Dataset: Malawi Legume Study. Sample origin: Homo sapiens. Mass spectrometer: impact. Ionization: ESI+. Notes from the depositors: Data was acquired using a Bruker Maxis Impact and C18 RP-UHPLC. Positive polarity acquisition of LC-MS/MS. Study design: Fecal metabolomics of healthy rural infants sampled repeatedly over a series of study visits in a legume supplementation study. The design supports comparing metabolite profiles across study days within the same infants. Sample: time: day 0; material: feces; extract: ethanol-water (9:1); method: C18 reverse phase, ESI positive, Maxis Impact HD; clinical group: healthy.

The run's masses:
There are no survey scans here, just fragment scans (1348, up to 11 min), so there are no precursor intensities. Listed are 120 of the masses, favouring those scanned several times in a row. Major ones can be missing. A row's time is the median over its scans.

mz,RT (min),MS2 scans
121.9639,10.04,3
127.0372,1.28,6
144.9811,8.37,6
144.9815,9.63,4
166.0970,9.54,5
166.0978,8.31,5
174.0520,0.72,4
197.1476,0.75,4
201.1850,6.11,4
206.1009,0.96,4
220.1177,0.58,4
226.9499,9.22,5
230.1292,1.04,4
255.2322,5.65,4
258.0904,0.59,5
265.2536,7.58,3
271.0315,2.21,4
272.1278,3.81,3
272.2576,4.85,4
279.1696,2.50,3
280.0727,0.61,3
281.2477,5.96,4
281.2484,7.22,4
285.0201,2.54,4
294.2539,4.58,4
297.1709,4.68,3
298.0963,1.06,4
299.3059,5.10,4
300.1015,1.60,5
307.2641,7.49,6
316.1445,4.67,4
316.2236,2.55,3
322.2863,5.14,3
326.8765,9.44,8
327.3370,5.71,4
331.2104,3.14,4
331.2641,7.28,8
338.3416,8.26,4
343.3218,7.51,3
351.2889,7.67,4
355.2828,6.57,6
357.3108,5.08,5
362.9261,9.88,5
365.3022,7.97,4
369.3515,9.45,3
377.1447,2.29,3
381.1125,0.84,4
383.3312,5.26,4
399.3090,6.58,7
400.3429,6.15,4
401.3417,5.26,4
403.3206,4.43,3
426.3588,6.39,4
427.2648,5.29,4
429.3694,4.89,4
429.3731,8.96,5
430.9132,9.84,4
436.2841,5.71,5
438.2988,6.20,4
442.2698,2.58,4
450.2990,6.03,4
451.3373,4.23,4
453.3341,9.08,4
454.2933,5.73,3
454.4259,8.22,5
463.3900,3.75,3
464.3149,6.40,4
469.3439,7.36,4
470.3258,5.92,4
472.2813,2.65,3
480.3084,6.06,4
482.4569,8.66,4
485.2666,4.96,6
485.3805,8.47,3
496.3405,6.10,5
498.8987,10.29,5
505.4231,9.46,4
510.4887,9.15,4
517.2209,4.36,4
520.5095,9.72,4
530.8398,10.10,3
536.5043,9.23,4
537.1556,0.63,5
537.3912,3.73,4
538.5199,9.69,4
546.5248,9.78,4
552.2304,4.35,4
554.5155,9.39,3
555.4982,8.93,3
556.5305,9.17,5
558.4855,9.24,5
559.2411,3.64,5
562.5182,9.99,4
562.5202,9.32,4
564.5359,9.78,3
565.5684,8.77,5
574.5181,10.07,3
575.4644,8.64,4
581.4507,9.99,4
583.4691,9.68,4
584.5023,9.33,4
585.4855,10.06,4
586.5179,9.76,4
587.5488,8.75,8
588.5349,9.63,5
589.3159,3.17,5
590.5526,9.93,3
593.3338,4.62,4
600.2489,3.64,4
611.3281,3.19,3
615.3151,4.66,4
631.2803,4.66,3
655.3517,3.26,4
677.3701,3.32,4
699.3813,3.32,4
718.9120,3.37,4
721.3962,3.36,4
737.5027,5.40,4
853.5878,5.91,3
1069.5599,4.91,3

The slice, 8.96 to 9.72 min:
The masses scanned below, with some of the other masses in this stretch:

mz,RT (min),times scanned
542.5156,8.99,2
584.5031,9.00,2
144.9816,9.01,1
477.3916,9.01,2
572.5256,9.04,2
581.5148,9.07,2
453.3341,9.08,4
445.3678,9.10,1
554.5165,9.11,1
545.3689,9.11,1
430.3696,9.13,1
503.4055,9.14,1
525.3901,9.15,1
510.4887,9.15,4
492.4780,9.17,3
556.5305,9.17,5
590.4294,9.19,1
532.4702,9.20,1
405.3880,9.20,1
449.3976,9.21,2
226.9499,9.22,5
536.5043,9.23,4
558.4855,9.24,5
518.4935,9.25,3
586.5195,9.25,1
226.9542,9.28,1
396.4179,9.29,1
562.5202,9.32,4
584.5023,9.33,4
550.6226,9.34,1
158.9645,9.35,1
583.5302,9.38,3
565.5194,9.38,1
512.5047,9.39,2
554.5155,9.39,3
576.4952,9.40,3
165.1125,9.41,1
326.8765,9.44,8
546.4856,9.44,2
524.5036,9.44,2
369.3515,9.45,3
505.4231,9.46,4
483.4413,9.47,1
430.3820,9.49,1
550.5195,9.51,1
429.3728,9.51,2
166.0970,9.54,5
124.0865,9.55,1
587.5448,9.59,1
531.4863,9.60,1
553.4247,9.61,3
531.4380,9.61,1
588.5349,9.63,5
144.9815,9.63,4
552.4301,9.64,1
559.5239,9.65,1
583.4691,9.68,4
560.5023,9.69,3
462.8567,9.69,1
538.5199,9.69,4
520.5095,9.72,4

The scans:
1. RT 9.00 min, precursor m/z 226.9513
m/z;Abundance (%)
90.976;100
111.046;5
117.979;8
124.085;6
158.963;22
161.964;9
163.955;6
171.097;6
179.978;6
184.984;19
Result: Likely salt cluster ion. Confidence 0.80.

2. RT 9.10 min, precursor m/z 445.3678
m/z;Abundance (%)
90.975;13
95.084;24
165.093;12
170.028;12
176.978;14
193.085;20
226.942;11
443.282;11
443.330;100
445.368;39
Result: Tentative composition C29H49O3+. Some main peaks are unassigned, so the spectrum may be mixed.

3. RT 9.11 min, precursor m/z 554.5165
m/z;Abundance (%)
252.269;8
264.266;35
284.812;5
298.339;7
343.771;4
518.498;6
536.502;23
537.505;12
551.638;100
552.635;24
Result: Ion formula C34H68NO4+; adduct and structure open. A better scan would help confirm this. Some main peaks are unassigned, so the spectrum may be mixed.

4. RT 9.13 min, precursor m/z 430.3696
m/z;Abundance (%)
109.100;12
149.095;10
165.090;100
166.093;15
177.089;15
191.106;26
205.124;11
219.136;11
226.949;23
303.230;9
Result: Tentative composition C28H48NO2+. Confidence 0.66.
Assigned peaks:
109.100: C8H13+
149.095: C10H13O+
165.090: C10H13O2+
191.106: C12H15O2+
219.136: C14H19O2+
303.230: C20H31O2+

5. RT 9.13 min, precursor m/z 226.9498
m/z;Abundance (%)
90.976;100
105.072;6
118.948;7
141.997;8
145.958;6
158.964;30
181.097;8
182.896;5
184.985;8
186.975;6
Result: Likely salt cluster ion. Confidence 0.80.

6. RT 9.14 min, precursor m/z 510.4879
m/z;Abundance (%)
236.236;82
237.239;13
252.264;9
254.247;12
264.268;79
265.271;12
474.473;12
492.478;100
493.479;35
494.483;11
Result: ceramide; Cer 32:1;O2; C32H63NO3; [M+H]+.
Assigned peaks:
236.236: C16H30N+
254.247: C16H32NO+
264.268: C18H34N+
492.478: C32H62NO2+ (loss of H2O)

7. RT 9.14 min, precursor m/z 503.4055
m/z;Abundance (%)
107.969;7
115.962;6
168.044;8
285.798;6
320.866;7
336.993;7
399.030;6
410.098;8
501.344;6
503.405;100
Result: Tentative composition C30H56NaO4+. This ion alone may not settle the call.

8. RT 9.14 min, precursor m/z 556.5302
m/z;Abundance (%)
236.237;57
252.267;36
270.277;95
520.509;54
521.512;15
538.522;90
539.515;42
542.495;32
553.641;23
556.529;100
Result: Tentative composition C34H70NO4+.

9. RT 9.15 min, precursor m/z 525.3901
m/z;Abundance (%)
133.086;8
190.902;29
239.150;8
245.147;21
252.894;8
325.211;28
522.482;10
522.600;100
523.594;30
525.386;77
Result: Small ions: 133.086 C6H13O3+.

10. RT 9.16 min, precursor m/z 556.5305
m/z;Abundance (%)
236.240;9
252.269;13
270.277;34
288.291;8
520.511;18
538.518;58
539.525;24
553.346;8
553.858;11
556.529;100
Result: Ion C34H70NO4+, likely [M+H]+ of C34H69NO4; structure open. Confidence 0.79.
Assigned peaks:
252.269: C17H34N+
520.511: C34H66NO2+ (loss of 2 H2O)
538.518: C34H68NO3+ (loss of H2O)
556.529: precursor

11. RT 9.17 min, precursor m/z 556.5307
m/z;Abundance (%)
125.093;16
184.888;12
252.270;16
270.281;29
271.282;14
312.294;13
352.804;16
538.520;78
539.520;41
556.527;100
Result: Ion formula C34H70NO4+; adduct and structure open.

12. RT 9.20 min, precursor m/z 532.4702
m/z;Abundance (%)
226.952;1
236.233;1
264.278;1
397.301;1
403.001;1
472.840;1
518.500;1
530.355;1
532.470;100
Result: Elutes with scan 6, and the two masses fit one molecule, C32H63NO3, as [M+H]+ there and [M+Na]+ here. So this ion is probably C32H63NNaO3+.

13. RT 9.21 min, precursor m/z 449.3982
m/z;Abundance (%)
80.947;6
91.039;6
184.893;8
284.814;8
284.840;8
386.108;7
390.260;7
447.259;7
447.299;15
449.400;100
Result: Small ions: 91.039 C3H7O3+.

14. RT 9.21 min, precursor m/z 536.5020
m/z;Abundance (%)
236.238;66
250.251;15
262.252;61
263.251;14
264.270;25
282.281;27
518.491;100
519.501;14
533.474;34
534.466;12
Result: Ion formula C34H66NO3+; adduct and structure open. A better scan would help confirm this.

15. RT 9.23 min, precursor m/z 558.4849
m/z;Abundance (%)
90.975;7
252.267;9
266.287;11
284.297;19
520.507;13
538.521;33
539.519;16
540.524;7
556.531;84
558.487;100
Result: Ion formula C34H65NNaO3+; adduct and structure open. This ion alone may not settle the call. Some main peaks are unassigned, so the spectrum may be mixed.

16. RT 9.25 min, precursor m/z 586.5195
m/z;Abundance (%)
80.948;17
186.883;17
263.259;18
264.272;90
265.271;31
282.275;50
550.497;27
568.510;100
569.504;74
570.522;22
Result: Ion C38H68NO3+, likely [M+H]+ of C38H67NO3; structure open. Some main peaks are unassigned, so the spectrum may be mixed.

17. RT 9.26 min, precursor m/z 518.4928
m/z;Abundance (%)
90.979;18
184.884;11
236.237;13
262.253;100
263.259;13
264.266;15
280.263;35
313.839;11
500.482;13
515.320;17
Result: Mass differences fit H2O to 500.482. Ranked ion formulas (unconfirmed): C34H64NO2+ 0.65. If C34H64NO2+: peaks explained: 500.482 C34H62NO+, 280.263 C18H34NO+, 262.253 C18H32N+, 236.237 C16H30N+.

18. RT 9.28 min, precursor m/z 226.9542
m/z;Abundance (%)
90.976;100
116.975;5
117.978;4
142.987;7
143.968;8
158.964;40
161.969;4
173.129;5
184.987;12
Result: Likely salt cluster ion. Confidence 0.97.

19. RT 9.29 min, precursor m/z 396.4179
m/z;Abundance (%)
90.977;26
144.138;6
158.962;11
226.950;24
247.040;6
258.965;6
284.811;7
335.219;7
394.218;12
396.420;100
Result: Tentative composition C26H54NO+. A better scan would help confirm this.

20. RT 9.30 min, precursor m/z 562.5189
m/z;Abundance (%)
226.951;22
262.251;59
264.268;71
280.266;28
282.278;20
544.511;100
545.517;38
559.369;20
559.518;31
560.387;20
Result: ceramide; Cer 36:3;O2; C36H67NO3; [M+H]+.
Assigned peaks:
264.268: C18H34N+
282.278: C18H36NO+
544.511: C36H66NO2+ (loss of H2O)

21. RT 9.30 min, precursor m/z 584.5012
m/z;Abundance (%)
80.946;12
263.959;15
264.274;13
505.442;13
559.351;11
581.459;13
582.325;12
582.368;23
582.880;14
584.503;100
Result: Comes out with scan 20, and together they fit one molecule, C36H67NO3, as [M+H]+ there and [M+Na]+ here. The ion is then C36H67NNaO3+.

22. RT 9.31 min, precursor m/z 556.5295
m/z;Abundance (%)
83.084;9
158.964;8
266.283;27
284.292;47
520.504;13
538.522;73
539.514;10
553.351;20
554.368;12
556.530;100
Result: Ion formula C34H70NO4+; adduct and structure open.

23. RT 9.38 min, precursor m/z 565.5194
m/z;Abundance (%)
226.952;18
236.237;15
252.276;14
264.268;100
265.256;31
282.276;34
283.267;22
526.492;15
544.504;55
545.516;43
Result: Tentative composition C36H69O4+. A better scan would help confirm this. Some main peaks are unassigned, so the spectrum may be mixed.

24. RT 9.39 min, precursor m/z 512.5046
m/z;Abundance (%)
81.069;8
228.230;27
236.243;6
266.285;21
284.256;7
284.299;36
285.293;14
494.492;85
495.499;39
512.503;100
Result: A weak lead: Cer 32:0;O2, C32H65NO3, [M+H]+. A better scan would help confirm this. Confidence 0.61.
Assigned peaks:
81.069: C6H9+
266.285: C18H36N+
494.492: C32H64NO2+ (loss of H2O)
512.503: precursor

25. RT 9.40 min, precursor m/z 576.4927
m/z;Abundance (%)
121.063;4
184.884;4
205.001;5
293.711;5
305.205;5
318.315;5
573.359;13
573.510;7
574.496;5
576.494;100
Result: Tentative composition C34H67NNaO4+. This ion alone may not settle the call.

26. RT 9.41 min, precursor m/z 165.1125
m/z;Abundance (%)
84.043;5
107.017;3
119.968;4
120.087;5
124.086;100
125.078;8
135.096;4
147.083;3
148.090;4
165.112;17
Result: Tentative composition C8H13N4+. A better scan would help confirm this. Confidence 0.83.
Assigned peaks:
124.086: C6H10N3+ (loss of C2H3N)
165.112: precursor

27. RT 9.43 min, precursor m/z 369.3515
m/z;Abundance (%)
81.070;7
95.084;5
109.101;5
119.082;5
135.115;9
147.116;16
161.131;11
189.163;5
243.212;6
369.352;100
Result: [M+H-H2O]+ of C27H46O; a weak lead is Cholesterol, CC(C)CCCC(C)C1CCC2C3CC=C4CC(O)CCC4(C)C3CCC12C or something close to it.

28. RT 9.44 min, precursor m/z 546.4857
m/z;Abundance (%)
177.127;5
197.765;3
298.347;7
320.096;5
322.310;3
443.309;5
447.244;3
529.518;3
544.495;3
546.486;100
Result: Tentative composition C33H65NNaO3+. This ion alone may not settle the call.

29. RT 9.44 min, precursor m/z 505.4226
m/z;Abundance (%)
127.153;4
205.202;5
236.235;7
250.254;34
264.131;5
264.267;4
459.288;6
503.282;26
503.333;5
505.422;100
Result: Tentative composition C30H58NaO4+. This ion alone may not settle the call.

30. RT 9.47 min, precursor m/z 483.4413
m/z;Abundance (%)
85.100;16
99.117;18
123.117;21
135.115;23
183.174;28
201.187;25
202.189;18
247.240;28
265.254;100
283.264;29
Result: Tentative composition C30H59O4+.

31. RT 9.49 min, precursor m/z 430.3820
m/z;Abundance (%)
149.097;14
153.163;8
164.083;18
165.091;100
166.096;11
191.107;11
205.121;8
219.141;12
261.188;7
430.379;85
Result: Small ions: 153.163 C11H21+, 149.097 C10H13O+.

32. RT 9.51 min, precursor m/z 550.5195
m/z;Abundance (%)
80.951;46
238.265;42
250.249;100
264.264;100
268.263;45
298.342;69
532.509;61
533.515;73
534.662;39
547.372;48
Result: Tentative composition C35H68NO3+.

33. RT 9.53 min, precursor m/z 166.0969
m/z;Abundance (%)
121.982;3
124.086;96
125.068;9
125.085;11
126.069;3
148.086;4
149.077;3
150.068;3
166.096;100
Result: Ion C8H12N3O+, likely [M+H]+ of C8H11N3O; structure open. A better scan would help confirm this. Confidence 0.92.
Assigned peaks:
124.086: C6H10N3+ (loss of C2H2O)
148.086: C8H10N3+ (loss of H2O)
166.096: precursor

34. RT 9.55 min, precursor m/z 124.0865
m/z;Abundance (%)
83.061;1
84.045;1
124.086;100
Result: Ion formula C6H10N3+; adduct and structure open. A better scan would help confirm this. Confidence 0.98.
Assigned peaks:
83.061: C4H7N2+ (loss of C2H3N)
124.086: precursor

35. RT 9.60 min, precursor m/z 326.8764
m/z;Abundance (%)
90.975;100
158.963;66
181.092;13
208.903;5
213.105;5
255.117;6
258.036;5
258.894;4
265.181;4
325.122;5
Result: Likely salt cluster ion: C2H6O6Cl2Na4K+. A better scan would help confirm this. Confidence 0.92.

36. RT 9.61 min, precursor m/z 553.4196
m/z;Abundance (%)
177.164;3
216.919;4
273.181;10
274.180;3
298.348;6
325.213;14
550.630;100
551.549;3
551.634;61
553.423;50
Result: Tentative composition C34H58NaO4+. Some main peaks are unassigned, so the spectrum may be mixed.

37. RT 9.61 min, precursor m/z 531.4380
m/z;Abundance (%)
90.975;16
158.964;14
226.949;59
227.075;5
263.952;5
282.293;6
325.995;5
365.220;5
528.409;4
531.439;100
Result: Tentative composition C34H59O4+. This ion alone may not settle the call.

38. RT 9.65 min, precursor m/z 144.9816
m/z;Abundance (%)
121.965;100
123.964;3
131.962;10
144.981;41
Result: Likely inorganic or metal-containing ion. Confidence 0.80.

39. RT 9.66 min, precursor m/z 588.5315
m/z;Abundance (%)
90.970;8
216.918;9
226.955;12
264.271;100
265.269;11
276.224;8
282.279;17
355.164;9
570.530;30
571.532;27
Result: Tentative composition C38H70NO3+. A better scan would help confirm this.

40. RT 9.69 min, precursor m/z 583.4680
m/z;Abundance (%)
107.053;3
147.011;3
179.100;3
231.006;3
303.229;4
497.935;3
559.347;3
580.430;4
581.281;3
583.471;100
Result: Ion formula C36H64NaO4+; adduct and structure open. This ion alone may not settle the call.

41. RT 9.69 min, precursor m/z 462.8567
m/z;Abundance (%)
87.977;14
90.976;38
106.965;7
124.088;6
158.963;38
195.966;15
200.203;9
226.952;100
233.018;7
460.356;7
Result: Likely inorganic or metal-containing ion. A better scan would help confirm this. Confidence 0.75.

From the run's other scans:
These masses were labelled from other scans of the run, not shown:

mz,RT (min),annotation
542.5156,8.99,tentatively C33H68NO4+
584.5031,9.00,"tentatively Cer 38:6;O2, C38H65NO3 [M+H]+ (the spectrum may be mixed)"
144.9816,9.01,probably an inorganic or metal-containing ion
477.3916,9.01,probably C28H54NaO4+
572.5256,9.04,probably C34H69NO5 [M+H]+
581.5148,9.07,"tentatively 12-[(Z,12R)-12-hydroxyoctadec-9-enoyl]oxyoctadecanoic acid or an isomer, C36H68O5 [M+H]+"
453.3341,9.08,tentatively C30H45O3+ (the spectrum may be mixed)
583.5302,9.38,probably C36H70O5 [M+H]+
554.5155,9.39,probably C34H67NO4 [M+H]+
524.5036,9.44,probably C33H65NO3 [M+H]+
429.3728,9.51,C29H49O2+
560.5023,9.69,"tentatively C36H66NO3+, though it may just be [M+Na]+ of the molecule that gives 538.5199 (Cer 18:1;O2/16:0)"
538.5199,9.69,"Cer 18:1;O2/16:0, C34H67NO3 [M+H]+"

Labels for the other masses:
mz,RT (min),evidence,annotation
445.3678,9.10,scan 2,tentatively C29H49O3+ (the spectrum may be mixed)
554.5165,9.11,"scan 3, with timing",probably [M+H-H2O]+ of the molecule that gives 572.5256 (C34H69NO5)
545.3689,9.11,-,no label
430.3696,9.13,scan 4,tentatively C28H48NO2+
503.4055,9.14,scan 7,tentatively C30H56NaO4+
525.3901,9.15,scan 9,no label
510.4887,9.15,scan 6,"Cer 32:1;O2, C32H63NO3 [M+H]+"
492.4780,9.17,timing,probably [M+H-H2O]+ of the molecule that gives 510.4887 (Cer 32:1;O2)
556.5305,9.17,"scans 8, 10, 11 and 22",probably C34H69NO4 [M+H]+
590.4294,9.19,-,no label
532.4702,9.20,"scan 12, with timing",probably [M+Na]+ of the molecule that gives 510.4887 (Cer 32:1;O2)
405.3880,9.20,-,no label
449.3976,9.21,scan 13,no label
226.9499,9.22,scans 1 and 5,probably a salt cluster ion
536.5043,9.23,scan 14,probably C34H66NO3+
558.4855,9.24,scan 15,probably C34H65NNaO3+ (the spectrum may be mixed)
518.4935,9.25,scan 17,no label
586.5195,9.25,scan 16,probably C38H67NO3 [M+H]+ (the spectrum may be mixed)
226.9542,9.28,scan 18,probably a salt cluster ion
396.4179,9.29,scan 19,tentatively C26H54NO+
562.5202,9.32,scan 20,"Cer 36:3;O2, C36H67NO3 [M+H]+"
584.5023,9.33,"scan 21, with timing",probably [M+Na]+ of the molecule that gives 562.5202 (Cer 36:3;O2)
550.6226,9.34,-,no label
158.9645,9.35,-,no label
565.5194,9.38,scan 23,tentatively C36H69O4+ (the spectrum may be mixed)
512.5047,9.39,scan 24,"tentatively Cer 32:0;O2, C32H65NO3 [M+H]+"
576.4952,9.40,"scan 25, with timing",probably [M+Na]+ of the molecule that gives 554.5155 (C34H67NO4)
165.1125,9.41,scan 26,tentatively C8H13N4+
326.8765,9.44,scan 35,probably a salt cluster ion
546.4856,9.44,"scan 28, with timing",probably [M+Na]+ of the molecule that gives 524.5036 (C33H65NO3)
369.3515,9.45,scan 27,"tentatively Cholesterol or an isomer, C27H46O [M+H-H2O]+"
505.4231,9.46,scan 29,tentatively C30H58NaO4+
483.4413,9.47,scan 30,tentatively C30H59O4+
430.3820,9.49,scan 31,no label
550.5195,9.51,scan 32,tentatively C35H68NO3+
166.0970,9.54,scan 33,probably C8H11N3O [M+H]+
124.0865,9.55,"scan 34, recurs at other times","probably C6H10N3+ (perhaps background, or a peak's tail)"
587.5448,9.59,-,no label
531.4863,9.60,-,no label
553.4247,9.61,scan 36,tentatively C34H58NaO4+ (the spectrum may be mixed)
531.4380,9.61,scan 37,tentatively C34H59O4+
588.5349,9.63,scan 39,tentatively C38H70NO3+
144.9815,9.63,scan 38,probably an inorganic or metal-containing ion
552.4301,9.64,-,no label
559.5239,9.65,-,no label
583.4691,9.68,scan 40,probably C36H64NaO4+
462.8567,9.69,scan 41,probably an inorganic or metal-containing ion
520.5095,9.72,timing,probably [M+H-H2O]+ of the molecule that gives 538.5199 (Cer 18:1;O2/16:0)

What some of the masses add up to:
- At 9.04 min, 2 masses probably come from one molecule, C34H69NO5: 572.5256 [M+H]+ and 554.5165 [M+H-H2O]+.
- At 9.15 min, 3 masses probably come from one molecule, Cer 32:1;O2 (C32H63NO3): 510.4887 [M+H]+, 532.4702 [M+Na]+ and 492.4780 [M+H-H2O]+.
- At 9.32 min, 2 masses probably come from one molecule, Cer 36:3;O2 (C36H67NO3): 562.5202 [M+H]+ and 584.5023 [M+Na]+.
- At 9.39 min, 2 masses probably come from one molecule, C34H67NO4: 554.5155 [M+H]+ and 576.4952 [M+Na]+.
- At 9.44 min, 2 masses probably come from one molecule, C33H65NO3: 524.5036 [M+H]+ and 546.4856 [M+Na]+.
- At 9.69 min, 2 masses probably come from one molecule, Cer 18:1;O2/16:0 (C34H67NO3): 538.5199 [M+H]+ and 520.5095 [M+H-H2O]+.